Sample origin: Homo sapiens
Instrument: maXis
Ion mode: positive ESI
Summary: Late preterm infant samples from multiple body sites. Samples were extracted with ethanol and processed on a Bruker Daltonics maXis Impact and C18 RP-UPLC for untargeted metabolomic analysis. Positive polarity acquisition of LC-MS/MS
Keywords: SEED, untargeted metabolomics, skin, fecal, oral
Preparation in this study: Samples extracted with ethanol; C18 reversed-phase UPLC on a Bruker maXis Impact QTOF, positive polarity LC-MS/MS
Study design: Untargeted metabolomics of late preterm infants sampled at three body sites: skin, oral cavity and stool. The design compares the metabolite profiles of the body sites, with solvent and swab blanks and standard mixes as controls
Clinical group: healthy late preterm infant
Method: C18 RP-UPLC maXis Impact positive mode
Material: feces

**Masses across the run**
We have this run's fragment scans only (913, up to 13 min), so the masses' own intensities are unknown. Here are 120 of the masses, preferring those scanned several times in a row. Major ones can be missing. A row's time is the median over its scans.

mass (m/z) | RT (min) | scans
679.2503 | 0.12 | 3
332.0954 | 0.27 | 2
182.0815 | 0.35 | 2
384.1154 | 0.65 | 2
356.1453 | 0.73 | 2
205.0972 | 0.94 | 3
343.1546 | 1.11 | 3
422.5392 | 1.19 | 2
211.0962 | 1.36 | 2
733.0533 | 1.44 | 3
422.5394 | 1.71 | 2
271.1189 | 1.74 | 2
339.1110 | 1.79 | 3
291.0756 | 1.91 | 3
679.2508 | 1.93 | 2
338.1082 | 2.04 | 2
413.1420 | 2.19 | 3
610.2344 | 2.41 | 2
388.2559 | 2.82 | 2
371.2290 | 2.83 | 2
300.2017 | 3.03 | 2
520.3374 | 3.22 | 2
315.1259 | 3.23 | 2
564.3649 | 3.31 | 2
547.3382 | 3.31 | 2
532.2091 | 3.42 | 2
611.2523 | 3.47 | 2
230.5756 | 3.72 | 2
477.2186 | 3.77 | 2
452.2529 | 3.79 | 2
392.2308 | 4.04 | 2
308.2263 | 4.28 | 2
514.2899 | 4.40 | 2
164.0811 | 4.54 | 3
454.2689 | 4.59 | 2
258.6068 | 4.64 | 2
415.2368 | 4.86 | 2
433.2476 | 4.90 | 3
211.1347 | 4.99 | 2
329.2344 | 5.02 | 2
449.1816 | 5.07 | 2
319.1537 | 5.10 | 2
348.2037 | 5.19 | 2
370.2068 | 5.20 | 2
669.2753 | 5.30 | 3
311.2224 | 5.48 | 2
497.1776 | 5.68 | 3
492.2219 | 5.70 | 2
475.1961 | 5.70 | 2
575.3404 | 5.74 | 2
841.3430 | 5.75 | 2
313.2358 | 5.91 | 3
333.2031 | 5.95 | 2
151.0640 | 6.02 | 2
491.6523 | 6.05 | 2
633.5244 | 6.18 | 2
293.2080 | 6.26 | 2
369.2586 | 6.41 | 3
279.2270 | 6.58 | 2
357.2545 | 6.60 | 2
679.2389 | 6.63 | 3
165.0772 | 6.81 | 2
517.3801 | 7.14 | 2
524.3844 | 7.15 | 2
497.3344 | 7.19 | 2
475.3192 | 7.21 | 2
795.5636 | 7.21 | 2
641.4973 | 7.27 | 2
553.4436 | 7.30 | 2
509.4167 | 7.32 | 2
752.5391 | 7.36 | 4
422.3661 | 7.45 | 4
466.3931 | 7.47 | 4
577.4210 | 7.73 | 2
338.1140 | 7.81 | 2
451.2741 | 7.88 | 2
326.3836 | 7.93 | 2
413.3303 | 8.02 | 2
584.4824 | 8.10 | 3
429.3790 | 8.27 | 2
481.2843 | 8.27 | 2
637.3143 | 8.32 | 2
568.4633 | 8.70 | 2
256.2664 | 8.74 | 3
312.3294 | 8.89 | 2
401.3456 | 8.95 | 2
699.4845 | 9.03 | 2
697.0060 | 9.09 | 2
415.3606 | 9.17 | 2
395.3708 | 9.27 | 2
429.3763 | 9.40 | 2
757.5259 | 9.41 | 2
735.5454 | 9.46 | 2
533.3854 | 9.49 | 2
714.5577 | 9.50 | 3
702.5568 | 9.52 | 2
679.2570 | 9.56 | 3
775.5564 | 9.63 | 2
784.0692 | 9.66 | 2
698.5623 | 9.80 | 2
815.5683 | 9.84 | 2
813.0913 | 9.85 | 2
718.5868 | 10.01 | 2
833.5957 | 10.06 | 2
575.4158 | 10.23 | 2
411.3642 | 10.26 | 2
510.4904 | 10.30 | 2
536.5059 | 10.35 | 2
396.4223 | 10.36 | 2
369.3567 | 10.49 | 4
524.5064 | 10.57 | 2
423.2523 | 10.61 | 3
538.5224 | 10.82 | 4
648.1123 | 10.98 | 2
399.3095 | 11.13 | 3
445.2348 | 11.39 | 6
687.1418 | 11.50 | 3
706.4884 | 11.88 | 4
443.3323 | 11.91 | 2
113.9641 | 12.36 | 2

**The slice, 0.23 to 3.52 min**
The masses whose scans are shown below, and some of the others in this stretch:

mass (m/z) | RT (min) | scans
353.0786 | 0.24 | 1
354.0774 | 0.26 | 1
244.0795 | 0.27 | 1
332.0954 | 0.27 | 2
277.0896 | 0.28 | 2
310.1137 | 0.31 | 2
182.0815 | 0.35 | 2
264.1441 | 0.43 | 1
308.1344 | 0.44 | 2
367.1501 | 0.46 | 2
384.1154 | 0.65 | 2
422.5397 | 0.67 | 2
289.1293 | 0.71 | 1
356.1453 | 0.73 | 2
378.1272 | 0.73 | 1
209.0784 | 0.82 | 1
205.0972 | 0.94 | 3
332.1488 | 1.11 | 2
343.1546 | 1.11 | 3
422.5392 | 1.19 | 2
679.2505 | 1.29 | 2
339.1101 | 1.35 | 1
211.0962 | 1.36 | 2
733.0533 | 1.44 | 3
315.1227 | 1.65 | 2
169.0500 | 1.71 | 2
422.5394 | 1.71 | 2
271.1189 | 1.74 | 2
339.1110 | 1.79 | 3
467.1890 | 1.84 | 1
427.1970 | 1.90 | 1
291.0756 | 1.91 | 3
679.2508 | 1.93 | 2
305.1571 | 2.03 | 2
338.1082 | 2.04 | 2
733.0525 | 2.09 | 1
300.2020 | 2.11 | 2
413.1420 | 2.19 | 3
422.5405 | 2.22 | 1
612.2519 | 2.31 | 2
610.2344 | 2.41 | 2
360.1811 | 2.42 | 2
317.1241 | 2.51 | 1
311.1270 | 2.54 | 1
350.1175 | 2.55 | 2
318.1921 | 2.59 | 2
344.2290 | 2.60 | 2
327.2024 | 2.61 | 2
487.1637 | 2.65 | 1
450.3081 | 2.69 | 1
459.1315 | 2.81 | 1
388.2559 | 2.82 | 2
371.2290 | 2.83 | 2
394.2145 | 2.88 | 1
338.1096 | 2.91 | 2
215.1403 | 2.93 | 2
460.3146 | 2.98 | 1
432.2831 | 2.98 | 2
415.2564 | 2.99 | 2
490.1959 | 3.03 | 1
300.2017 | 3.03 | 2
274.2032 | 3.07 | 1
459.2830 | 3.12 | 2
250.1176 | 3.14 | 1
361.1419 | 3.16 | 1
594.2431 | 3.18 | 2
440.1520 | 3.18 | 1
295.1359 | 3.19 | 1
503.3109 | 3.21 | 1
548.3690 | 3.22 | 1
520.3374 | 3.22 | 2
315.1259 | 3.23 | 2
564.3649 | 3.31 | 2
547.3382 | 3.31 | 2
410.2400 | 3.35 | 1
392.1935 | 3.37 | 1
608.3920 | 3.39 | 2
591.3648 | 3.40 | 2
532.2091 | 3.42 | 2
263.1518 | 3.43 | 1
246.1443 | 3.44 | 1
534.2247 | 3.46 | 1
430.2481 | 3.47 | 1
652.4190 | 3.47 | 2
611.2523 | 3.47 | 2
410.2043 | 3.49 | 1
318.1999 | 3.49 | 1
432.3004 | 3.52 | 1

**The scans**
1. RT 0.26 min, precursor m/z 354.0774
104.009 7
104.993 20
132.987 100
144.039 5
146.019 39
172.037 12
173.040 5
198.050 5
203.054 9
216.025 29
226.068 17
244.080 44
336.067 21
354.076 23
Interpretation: Losses from the precursor: H2O to 336.067. Candidate ion formulas, none certain: C14H16N3O6S+, score 0.62. The first would be C14H15N3O6S as [M+H]+. Under C14H16N3O6S+: fragment formulas: 336.067 C14H14N3O5S+, 198.050 C7H8N3O4+, 172.037 C5H6N3O4+.

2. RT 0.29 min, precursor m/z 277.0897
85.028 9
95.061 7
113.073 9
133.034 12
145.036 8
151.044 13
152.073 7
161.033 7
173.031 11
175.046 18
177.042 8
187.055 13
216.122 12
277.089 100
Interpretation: Low-mass fragments fit 113.073 C5H9N2O+, 95.061 C5H7N2+.

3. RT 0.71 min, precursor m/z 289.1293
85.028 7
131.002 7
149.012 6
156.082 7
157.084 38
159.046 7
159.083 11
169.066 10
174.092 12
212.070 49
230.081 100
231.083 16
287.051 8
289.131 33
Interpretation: Ion formula probably C14H17N4O3+.
Annotated peaks: 289.131 precursor | 230.081 C13H12NO3+ | 174.092 C11H12NO+ | 169.066 C12H9O+ | 159.083 C11H11O+ | 159.046 C10H7O2+ | 156.082 C11H10N+ | 85.028 C4H5O2+

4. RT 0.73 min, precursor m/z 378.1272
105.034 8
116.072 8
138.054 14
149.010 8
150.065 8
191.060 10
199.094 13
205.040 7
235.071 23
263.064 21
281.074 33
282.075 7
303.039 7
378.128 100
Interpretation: C15H21N3NaO7+; most likely C15H21N3O7 as [M+Na]+. No structure assigned. A better scan would help confirm this.
Structure candidates for C15H21N3O7 [M+Na]+, most likely first: O=C(O)CCC(NC(=O)C1CCC(=O)N1)C(=O)N1CCCC1C(=O)O (in silico) (0.14) | other (0.86)
Annotated peaks: 378.128 precursor | 281.074 C10H14N2NaO6+ | 263.064 C10H12N2NaO5+ | 150.065 C5H9N3NaO+ | 116.072 C5H10NO2+ | 105.034 C7H5O+

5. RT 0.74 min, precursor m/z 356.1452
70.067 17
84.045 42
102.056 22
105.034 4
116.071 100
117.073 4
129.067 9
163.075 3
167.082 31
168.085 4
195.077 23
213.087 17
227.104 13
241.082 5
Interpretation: Appears at about the same time as scan 4, and the two masses fit one molecule, C15H21N3O7, as [M+Na]+ there and [M+H]+ here. The ion is then C15H22N3O7+.
Structure candidates, most likely first: Glu-Glu-Pro, NC(CCC(=O)O)C(=O)NC(CCC(=O)O)C(=O)N1CCCC1C(=O)O as [M+H-H2O]+ (0.18) | O=C(O)CCC(NC(=O)C1CCC(=O)N1)C(=O)N1CCCC1C(=O)O as [M+H]+ (in silico) (0.13) | other (0.69)
Annotated peaks: 241.082 C10H13N2O5+ | 227.104 C10H15N2O4+ | 213.087 C9H13N2O4+ | 195.077 C9H11N2O3+ | 167.082 C8H11N2O2+ | 129.067 C5H9N2O2+ | 116.071 C5H10NO2+ | 105.034 C7H5O+ | 102.056 C4H8NO2+ | 84.045 C4H6NO+ | 70.067 C4H8N+

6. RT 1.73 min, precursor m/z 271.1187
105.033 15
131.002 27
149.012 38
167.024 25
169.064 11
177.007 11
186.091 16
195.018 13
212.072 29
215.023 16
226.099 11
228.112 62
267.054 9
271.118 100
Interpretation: The ion is C14H15N4O2+. A better scan would help confirm this.
Annotated peaks: 271.118 precursor | 228.112 C13H14N3O+ | 226.099 C13H12N3O+ | 212.072 C13H10NO2+ | 186.091 C12H12NO+ | 105.033 C7H5O+

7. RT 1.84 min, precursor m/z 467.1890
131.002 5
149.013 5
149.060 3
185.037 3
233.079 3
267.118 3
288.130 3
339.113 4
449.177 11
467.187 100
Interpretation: Ion formula probably C21H32NaO10+. A better scan would help confirm this.

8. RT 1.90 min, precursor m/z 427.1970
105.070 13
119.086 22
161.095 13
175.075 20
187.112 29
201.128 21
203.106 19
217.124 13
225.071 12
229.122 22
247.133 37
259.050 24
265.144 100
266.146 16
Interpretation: C21H31O9+; most likely C21H30O9 as [M+H]+. No structure assigned.
Annotated peaks: 265.144 C15H21O4+ | 247.133 C15H19O3+ | 229.122 C15H17O2+ | 217.124 C14H17O2+ | 203.106 C13H15O2+ | 201.128 C14H17O+ | 187.112 C13H15O+ | 175.075 C11H11O2+ | 119.086 C9H11+ | 105.070 C8H9+

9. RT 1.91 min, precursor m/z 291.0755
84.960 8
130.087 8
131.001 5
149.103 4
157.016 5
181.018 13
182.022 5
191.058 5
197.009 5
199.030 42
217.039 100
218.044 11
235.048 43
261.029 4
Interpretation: Reads as metal adduct ion.

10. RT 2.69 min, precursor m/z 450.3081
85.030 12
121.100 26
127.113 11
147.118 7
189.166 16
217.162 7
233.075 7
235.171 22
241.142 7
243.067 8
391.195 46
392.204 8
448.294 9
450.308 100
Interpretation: Low-mass fragments fit 85.030 C4H5O2+.

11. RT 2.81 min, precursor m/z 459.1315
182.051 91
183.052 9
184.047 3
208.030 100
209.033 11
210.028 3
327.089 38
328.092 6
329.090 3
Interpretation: Likely CSc1nc(NC(=O)NC(C(=O)O)C(C)O)c2ncn(C3OC(CO)C(O)C3O)c2n1 (C16H22N6O8S, [M+H]+). Class: Purine nucleosides.
Structure candidates for C16H22N6O8S [M+H]+, most likely first: CSc1nc(NC(=O)NC(C(=O)O)C(C)O)c2ncn(C3OC(CO)C(O)C3O)c2n1 (0.74) | other (0.26)
Annotated peaks: 327.089 C11H15N6O4S+ (*n1cnc2c(NC(=O)NC(C(=O)O)C(C)O)nc(SC)nc21)

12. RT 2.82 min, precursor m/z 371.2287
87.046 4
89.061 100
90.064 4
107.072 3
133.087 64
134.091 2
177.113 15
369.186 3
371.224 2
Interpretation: [M+H]+ of C16H34O9: Octaethylene glycol, OCCOCCOCCOCCOCCOCCOCCOCCO. Class: Organooxygen compounds.
Structure candidates for C16H34O9 [M+H]+, most likely first: Octaethylene glycol, OCCOCCOCCOCCOCCOCCOCCOCCO (0.92) | other (0.08)
Annotated peaks: 177.113 C8H17O4+ (*CCOCCOCCOCCO) | 133.087 C6H13O3+ (*CCOCCOCCO) | 89.061 C4H9O2+ (*CCOCCO) | 87.046 C4H7O2+

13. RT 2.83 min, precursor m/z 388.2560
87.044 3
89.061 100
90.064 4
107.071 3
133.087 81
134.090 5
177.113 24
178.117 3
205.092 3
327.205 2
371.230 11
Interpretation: Comes out with scan 12, and the two masses fit one molecule, C16H34O9, as [M+H]+ there and [M+NH4]+ here. Likely Octaethylene glycol, OCCOCCOCCOCCOCCOCCOCCOCCO (C16H34O9, [M+NH4]+).
Structure candidates for C16H34O9 [M+NH4]+, most likely first: Octaethylene glycol, OCCOCCOCCOCCOCCOCCOCCOCCO (0.89) | other (0.11)
Annotated peaks: 371.230 C16H35O9+ | 177.113 C8H17O4+ (*CCOCCOCCOCCO) | 133.087 C6H13O3+ (*CCOCCOCCO) | 89.061 C4H9O2+ (*CCOCCO)

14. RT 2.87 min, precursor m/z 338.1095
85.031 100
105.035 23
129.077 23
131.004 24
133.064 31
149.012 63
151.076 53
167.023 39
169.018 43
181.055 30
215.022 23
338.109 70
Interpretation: Ion formula probably C18H18NaO5+. What was isolated is the M+1 isotope of that ion.

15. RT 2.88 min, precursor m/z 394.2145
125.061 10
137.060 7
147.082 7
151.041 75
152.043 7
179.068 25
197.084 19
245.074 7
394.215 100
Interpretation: Ion formula probably C23H28N3O3+.
Annotated peaks: 394.215 precursor | 151.041 C8H7O3+ | 147.082 C10H11O+ | 137.060 C8H9O2+ | 125.061 C7H9O2+

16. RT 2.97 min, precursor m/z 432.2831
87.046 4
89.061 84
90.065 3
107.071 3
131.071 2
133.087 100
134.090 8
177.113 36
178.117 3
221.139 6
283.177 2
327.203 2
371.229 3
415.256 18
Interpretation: Likely Nonaethylene glycol, OCCOCCOCCOCCOCCOCCOCCOCCOCCO (C18H38O10, [M+NH4]+). Class: Organooxygen compounds.
Structure candidates for C18H38O10 [M+NH4]+, most likely first: Nonaethylene glycol, OCCOCCOCCOCCOCCOCCOCCOCCOCCO (0.88) | other (0.12)
Annotated peaks: 415.256 C18H39O10+ | 221.139 C10H21O5+ (*CCOCCOCCOCCOCCO) | 177.113 C8H17O4+ (*CCOCCOCCOCCO) | 133.087 C6H13O3+ (*CCOCCOCCO) | 89.061 C4H9O2+ (*CCOCCO) | 87.046 C4H7O2+

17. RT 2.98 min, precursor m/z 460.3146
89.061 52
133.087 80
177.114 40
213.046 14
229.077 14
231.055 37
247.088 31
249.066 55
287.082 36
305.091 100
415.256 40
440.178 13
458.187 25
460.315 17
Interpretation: Ion formula probably C20H46NO10+. A better scan would help confirm this.

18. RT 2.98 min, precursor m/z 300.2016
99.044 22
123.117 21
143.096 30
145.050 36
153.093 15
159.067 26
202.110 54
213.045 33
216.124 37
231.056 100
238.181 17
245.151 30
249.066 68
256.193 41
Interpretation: No annotation.

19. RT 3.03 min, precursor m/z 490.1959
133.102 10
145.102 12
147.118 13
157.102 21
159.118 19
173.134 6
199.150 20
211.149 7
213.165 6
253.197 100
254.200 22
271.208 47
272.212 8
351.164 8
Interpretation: Candidate ion formulas, none certain: C21H32NO12+, score 0.47.

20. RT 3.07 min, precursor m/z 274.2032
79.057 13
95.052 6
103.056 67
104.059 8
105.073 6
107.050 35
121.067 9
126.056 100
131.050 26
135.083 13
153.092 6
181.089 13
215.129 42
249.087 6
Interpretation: C14H28NO4+; most likely C14H28NO4 as [M]+. No structure assigned. A better scan would help confirm this.
Structure candidates for C14H28NO4 [M]+, most likely first: 2-(8-carboxyoctanoyloxy)ethyl-trimethylazanium, C[N+](C)(C)CCOC(=O)CCCCCCCC(=O)O (in silico) (0.18) | other (0.82)
Annotated peaks: 215.129 C11H19O4+ | 135.083 C9H11O+ | 131.050 C9H7O+ | 126.056 C6H8NO2+ | 121.067 C8H9O+ | 107.050 C7H7O+ | 103.056 C8H7+

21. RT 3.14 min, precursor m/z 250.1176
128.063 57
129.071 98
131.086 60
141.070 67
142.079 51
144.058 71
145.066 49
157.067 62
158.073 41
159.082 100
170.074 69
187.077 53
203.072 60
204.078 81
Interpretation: Ion formula probably C14H17O4+. What was isolated is the M+1 isotope of that ion.

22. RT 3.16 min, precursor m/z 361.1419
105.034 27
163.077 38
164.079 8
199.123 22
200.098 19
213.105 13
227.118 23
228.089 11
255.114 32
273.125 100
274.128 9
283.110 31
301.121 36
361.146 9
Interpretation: Ion formula probably C18H21N2O6+.
Structure candidates for C18H20N2O6 [M+H]+, most likely first: Cc1c(C=O)[nH]c(-c2[nH]c(C=O)c(C)c2CCC(=O)O)c1CCC(=O)O (in silico) (0.11) | other (0.89)
Annotated peaks: 301.121 C16H17N2O4+ | 283.110 C16H15N2O3+ | 273.125 C15H17N2O3+ | 255.114 C15H15N2O2+ | 228.089 C10H14NO5+ | 227.118 C14H15N2O+ | 213.105 C13H13N2O+ | 199.123 C13H15N2+ | 163.077 C10H11O2+ | 105.034 C7H5O+

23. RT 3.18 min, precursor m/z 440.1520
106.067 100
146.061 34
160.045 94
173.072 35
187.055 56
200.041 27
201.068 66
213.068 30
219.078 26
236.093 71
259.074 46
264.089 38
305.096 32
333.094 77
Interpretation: C19H26N3O7S+; most likely C19H25N3O7S as [M+H]+. No structure assigned.
Annotated peaks: 333.094 C16H17N2O4S+ | 236.093 C12H14NO4+ | 219.078 C11H11N2O3+ | 173.072 C10H9N2O+ | 160.045 C6H10NO2S+ | 146.061 C9H8NO+ | 106.067 C7H8N+

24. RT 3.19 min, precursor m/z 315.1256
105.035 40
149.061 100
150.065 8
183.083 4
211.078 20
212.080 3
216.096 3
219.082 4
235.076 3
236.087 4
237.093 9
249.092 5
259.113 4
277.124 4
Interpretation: Likely Diethylene glycol dibenzoate, O=C(OCCOCCOC(=O)c1ccccc1)c1ccccc1 or a close isomer (C18H18O5, [M+H]+).
Structure candidates for C18H18O5 [M+H]+, most likely first: Diethylene glycol dibenzoate, O=C(OCCOCCOC(=O)c1ccccc1)c1ccccc1 (0.46) | other (0.54)
Annotated peaks: 249.092 C17H13O2+ | 237.093 C16H13O2+ | 211.078 C14H11O2+ | 183.083 C13H11O+ | 149.061 C9H9O2+ | 105.035 C7H5O+

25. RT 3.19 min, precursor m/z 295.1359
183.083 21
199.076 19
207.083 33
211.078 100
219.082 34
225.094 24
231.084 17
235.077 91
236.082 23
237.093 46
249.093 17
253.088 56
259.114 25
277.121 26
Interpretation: C19H19O3+; most likely C19H18O3 as [M+H]+. No structure assigned.
Structure candidates for C19H18O3 [M+H]+, most likely first: O=C1C=CCCc2ccc(O)c(c2)-c2cc(ccc2O)CC1 (0.13) | O=C1C=CCCCc2ccc(O)c(c2)-c2cc(ccc2O)C1 (0.07) | O=C1C=CCc2ccc(O)c(c2)-c2cc(ccc2O)CCC1 (0.04) | other (0.76)
Annotated peaks: 277.121 C19H17O2+ | 259.114 C19H15O+ | 253.088 C16H13O3+ | 249.093 C17H13O2+ | 237.093 C16H13O2+ | 235.077 C16H11O2+ | 231.084 C17H11O+ | 225.094 C15H13O2+ | 219.082 C16H11O+ | 211.078 C14H11O2+ | 207.083 C15H11O+ | 199.076 C13H11O2+ | 183.083 C13H11O+

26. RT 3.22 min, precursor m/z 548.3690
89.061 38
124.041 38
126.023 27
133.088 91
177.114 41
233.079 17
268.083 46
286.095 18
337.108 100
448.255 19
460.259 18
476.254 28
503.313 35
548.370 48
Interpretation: Ion formula probably C24H54NO12+. Class: Organooxygen compounds. A better scan would help confirm this.
Annotated peaks: 548.370 precursor | 503.313 C22H47O12+ | 233.079 C13H13O4+ | 177.114 C8H17O4+ | 133.088 C6H13O3+ | 89.061 C4H9O2+

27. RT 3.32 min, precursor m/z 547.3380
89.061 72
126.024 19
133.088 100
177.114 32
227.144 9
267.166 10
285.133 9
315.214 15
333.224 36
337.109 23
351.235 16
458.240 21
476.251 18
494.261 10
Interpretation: Likely dodecaethylene glycol, OCCOCCOCCOCCOCCOCCOCCOCCOCCOCCOCCOCCO (C24H50O13, [M+H]+). A better scan would help confirm this.
Structure candidates for C24H50O13 [M+H]+, most likely first: dodecaethylene glycol, OCCOCCOCCOCCOCCOCCOCCOCCOCCOCCOCCOCCO (0.76) | OCCOCCOCCOCCOCCOCCCCOCCOCCOCCOCCOCCOO (0.06) | other (0.18)
Annotated peaks: 285.133 C14H21O6+ | 227.144 C16H19O+ | 177.114 C8H17O4+ (*CCOCCOCCOCCO) | 133.088 C6H13O3+ (*CCOCCOCCO) | 89.061 C4H9O2+ (*CCOCCO)

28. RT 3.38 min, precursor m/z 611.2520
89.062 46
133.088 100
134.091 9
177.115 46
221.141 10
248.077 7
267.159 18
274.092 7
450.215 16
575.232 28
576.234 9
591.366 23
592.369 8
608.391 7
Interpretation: Losses from the precursor: 2 H2O to 575.232. Low-mass fragments fit 89.062 C4H9O2+. Candidate ion formulas, none certain: C34H35N4O7+, score 0.09.

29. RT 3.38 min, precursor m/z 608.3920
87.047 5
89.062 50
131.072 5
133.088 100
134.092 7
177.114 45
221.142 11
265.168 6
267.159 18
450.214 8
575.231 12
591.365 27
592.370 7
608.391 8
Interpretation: Likely HO-PEG13-OH, OCCOCCOCCOCCOCCOCCOCCOCCOCCOCCOCCOCCOCCO (C26H54O14, [M+NH4]+). Class: Organooxygen compounds.
Structure candidates for C26H54O14 [M+NH4]+, most likely first: HO-PEG13-OH, OCCOCCOCCOCCOCCOCCOCCOCCOCCOCCOCCOCCOCCO (0.84) | other (0.16)
Annotated peaks: 608.391 precursor | 591.365 C26H55O14+ | 267.159 C15H23O4+ | 265.168 C12H25O6+ (*CCOCCOCCOCCOCCOCCO) | 177.114 C8H17O4+ (*CCOCCOCCOCCO) | 133.088 C6H13O3+ (*CCOCCOCCO) | 131.072 C6H11O3+ | 89.062 C4H9O2+ (*CCOCCO)

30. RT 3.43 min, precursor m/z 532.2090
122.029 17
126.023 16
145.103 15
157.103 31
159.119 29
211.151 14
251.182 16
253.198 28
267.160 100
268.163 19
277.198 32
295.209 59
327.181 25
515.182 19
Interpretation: Losses from the precursor: NH3 to 515.182. Candidate ion formulas, none certain: C29H30N3O7+, score 0.29; C26H34N3O7S+, score 0.19.

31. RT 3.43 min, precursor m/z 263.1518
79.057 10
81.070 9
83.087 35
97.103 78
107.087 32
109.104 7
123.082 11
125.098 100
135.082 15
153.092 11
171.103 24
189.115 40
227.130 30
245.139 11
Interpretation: Probably MG 9:1;O2, C12H22O6, as [M+H]+.
Annotated peaks: 245.139 C12H21O5+ | 227.130 C12H19O4+ | 189.115 C9H17O4+ | 171.103 C9H15O3+ | 153.092 C9H13O2+ | 135.082 C9H11O+ | 125.098 C8H13O+ | 123.082 C8H11O+ | 109.104 C8H13+ | 107.087 C8H11+ | 97.103 C7H13+ | 83.087 C6H11+ | 81.070 C6H9+ | 79.057 C6H7+

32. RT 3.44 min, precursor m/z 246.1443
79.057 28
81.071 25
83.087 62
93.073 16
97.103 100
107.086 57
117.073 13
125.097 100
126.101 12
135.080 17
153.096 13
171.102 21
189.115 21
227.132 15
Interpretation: Low-mass fragments fit 83.087 C6H11+, 81.071 C6H9+.

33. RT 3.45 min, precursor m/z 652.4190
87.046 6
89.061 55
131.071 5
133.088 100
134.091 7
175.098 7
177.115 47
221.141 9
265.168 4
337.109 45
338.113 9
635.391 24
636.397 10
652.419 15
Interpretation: Likely HO-PEG14-OH, OCCOCCOCCOCCOCCOCCOCCOCCOCCOCCOCCOCCOCCOCCO (C28H58O15, [M+NH4]+). Class: Organooxygen compounds.
Structure candidates for C28H58O15 [M+NH4]+, most likely first: HO-PEG14-OH, OCCOCCOCCOCCOCCOCCOCCOCCOCCOCCOCCOCCOCCOCCO (0.85) | other (0.15)
Annotated peaks: 652.419 precursor | 635.391 C28H59O15+ | 265.168 C12H25O6+ (*CCOCCOCCOCCOCCOCCO) | 221.141 C10H21O5+ (*CCOCCOCCOCCOCCO) | 177.115 C8H17O4+ (*CCOCCOCCOCCO) | 175.098 C8H15O4+ | 133.088 C6H13O3+ (*CCOCCOCCO) | 131.071 C6H11O3+ | 89.061 C4H9O2+ (*CCOCCO) | 87.046 C4H7O2+

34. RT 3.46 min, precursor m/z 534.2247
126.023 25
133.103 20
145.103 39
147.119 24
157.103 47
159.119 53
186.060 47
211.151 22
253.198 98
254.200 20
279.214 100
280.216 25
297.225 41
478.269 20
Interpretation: Unassigned.

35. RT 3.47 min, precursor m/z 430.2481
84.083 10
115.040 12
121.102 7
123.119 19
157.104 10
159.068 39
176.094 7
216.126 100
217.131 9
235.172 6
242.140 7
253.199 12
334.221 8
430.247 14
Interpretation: C21H36NO8+; most likely C21H35NO8 as [M+H]+. No structure assigned. A better scan would help confirm this.
Structure candidates for C21H35NO8 [M+H]+, most likely first: COC(=O)CCC(=O)OCCN1C(C)(C)CC(OC(=O)CCC(=O)OC)CC1(C)C (0.25) | CC1(C)CC(OC(=O)CCCC(=O)O)CC(C)(C)N1CCOC(=O)CCCC(=O)O (in silico) (0.05) | other (0.70)
Annotated peaks: 430.247 precursor | 334.221 C16H32NO6+ | 253.199 C19H25+ | 242.140 C12H20NO4+ | 235.172 C15H23O2+ | 216.126 C10H18NO4+ | 176.094 C7H14NO4+ | 159.068 C7H11O4+ | 157.104 C12H13+ | 123.119 C9H15+ | 121.102 C9H13+ | 115.040 C5H7O3+ | 84.083 C5H10N+

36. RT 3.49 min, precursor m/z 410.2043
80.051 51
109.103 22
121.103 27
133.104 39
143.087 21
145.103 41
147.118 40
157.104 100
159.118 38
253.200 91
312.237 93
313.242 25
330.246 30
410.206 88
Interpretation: Losses from the precursor: SO3 to 330.246. Low-mass fragments fit 121.103 C9H13+, 109.103 C8H13+, 80.051 C5H6N+. Candidate ion formulas, none certain: C21H32NO5S+, score 0.11.

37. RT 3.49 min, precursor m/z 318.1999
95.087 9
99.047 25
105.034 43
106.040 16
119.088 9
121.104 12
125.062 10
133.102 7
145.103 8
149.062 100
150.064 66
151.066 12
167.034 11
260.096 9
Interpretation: Low-mass fragments fit 121.104 C9H13+, 95.087 C7H11+.

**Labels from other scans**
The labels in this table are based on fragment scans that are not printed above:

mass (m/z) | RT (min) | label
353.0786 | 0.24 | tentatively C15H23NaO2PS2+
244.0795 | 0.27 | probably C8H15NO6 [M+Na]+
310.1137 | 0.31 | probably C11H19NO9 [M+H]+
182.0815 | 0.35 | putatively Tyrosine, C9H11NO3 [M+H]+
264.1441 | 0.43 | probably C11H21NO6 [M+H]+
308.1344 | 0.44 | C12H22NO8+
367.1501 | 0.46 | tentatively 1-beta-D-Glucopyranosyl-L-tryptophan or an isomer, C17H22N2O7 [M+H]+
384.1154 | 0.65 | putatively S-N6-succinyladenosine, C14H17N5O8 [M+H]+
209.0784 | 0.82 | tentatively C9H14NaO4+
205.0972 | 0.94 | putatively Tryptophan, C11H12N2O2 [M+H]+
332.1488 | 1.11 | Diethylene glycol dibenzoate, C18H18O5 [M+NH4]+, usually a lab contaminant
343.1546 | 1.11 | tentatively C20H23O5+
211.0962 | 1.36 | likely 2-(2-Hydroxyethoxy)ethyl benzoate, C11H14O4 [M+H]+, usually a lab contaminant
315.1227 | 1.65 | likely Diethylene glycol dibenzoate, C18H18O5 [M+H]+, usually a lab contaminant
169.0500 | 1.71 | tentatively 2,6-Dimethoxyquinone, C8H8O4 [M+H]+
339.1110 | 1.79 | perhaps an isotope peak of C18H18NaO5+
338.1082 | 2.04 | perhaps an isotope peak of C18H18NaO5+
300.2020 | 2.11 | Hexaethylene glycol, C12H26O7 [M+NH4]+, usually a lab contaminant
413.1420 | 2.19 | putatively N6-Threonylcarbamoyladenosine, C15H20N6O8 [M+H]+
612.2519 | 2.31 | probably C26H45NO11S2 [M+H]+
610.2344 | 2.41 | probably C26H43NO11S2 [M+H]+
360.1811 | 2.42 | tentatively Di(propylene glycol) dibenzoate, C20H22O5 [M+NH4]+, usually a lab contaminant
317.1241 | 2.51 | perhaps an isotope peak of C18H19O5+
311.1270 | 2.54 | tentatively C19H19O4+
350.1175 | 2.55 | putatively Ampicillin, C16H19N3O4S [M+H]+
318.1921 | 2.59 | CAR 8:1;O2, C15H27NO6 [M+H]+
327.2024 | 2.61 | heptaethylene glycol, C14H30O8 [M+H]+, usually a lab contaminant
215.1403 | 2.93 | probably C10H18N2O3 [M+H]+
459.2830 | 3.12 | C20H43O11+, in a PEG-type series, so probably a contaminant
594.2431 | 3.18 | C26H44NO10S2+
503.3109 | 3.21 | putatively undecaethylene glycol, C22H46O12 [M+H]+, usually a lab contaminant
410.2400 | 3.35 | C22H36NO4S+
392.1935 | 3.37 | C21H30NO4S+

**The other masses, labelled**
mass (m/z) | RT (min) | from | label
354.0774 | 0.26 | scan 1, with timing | probably [M+2Na-H]+ of the molecule that gives 310.1137 (C11H19NO9)
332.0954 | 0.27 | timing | probably [M+Na]+ of the molecule that gives 310.1137 (C11H19NO9)
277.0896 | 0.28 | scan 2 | unassigned
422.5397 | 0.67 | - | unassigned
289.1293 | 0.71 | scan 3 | tentatively C14H17N4O3+
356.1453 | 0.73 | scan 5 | probably C15H21N3O7 [M+H]+
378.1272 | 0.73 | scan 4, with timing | probably [M+Na]+ of the molecule that gives 356.1453 (C15H21N3O7)
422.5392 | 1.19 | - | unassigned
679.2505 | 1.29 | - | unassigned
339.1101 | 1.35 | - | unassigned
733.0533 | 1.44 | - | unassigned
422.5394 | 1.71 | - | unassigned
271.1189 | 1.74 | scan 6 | probably C14H15N4O2+
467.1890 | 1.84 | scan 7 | tentatively C21H32NaO10+
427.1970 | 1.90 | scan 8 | probably C21H30O9 [M+H]+
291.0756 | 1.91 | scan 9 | probably a metal adduct ion
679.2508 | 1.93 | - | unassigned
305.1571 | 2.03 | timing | probably [M+Na]+ of the molecule that gives 300.2020 (Hexaethylene glycol), usually a lab contaminant
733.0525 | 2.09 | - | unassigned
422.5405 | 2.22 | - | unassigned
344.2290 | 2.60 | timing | probably [M+NH4]+ of the molecule that gives 327.2024 (heptaethylene glycol), usually a lab contaminant
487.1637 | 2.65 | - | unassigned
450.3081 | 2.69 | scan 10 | unassigned
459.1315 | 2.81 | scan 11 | likely CSc1nc(NC(=O)NC(C(=O)O)C(C)O)c2ncn(C3OC(CO)C(O)C3O)c2n1, C16H22N6O8S [M+H]+
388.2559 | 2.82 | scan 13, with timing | probably [M+NH4]+ of the molecule that gives 371.2290 (Octaethylene glycol), usually a lab contaminant
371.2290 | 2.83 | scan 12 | Octaethylene glycol, C16H34O9 [M+H]+, usually a lab contaminant
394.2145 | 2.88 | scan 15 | tentatively C23H28N3O3+
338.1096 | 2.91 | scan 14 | perhaps an isotope peak of C18H18NaO5+
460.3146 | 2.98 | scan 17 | tentatively C20H46NO10+
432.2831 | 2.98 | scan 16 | likely Nonaethylene glycol, C18H38O10 [M+NH4]+, usually a lab contaminant
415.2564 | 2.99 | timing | probably [M+H]+ of the molecule that gives 432.2831 (likely Nonaethylene glycol), usually a lab contaminant
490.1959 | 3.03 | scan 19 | unassigned
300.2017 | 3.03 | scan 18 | unassigned
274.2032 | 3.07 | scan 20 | probably C14H28NO4 [M]+
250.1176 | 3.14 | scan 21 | perhaps an isotope peak of C14H17O4+
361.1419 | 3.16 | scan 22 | tentatively C18H21N2O6+
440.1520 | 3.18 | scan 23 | probably C19H25N3O7S [M+H]+
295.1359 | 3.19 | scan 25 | probably C19H18O3 [M+H]+
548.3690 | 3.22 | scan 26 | tentatively C24H54NO12+
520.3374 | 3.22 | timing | probably [M+NH4]+ of the molecule that gives 503.3109 (putatively undecaethylene glycol), usually a lab contaminant
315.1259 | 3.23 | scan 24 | likely Diethylene glycol dibenzoate or an isomer, C18H18O5 [M+H]+, usually a lab contaminant
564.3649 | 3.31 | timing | probably [M+NH4]+ of the molecule that gives 547.3382 (likely dodecaethylene glycol), usually a lab contaminant
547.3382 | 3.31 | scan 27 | likely dodecaethylene glycol, C24H50O13 [M+H]+, usually a lab contaminant
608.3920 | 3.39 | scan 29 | likely HO-PEG13-OH, C26H54O14 [M+NH4]+, usually a lab contaminant
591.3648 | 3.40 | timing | probably [M+H]+ of the molecule that gives 608.3920 (likely HO-PEG13-OH), usually a lab contaminant
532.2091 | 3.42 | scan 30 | unassigned
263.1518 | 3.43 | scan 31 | likely MG 9:1;O2, C12H22O6 [M+H]+
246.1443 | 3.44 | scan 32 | unassigned
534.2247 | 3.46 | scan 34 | unassigned
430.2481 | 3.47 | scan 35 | probably C21H35NO8 [M+H]+
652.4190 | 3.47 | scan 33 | likely HO-PEG14-OH, C28H58O15 [M+NH4]+, usually a lab contaminant
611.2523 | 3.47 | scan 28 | unassigned
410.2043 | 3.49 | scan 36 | unassigned
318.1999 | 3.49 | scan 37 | unassigned
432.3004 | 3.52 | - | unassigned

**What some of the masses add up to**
- At 0.31 min, 3 masses probably come from one molecule, C11H19NO9: 310.1137 [M+H]+, 332.0954 [M+Na]+ and 354.0774 [M+2Na-H]+.
- At 0.73 min, 2 masses probably come from one molecule, C15H21N3O7: 356.1453 [M+H]+ and 378.1272 [M+Na]+.
- At 2.11 min, 2 masses probably come from one molecule, Hexaethylene glycol (C12H26O7), usually a lab contaminant: 300.2020 [M+NH4]+ and 305.1571 [M+Na]+.
- At 2.61 min, 2 masses probably come from one molecule, heptaethylene glycol (C14H30O8), usually a lab contaminant: 327.2024 [M+H]+ and 344.2290 [M+NH4]+.
- At 2.83 min, 2 masses probably come from one molecule, Octaethylene glycol (C16H34O9), usually a lab contaminant: 371.2290 [M+H]+ and 388.2559 [M+NH4]+.
- At 2.98 min, 2 masses probably come from one molecule, likely Nonaethylene glycol (C18H38O10), usually a lab contaminant: 432.2831 [M+NH4]+ and 415.2564 [M+H]+.
- At 3.21 min, 2 masses probably come from one molecule, putatively undecaethylene glycol (C22H46O12), usually a lab contaminant: 503.3109 [M+H]+ and 520.3374 [M+NH4]+.
- At 3.31 min, 2 masses probably come from one molecule, likely dodecaethylene glycol (C24H50O13), usually a lab contaminant: 547.3382 [M+H]+ and 564.3649 [M+NH4]+.
- At 3.39 min, 2 masses probably come from one molecule, likely HO-PEG13-OH (C26H54O14), usually a lab contaminant: 608.3920 [M+NH4]+ and 591.3648 [M+H]+.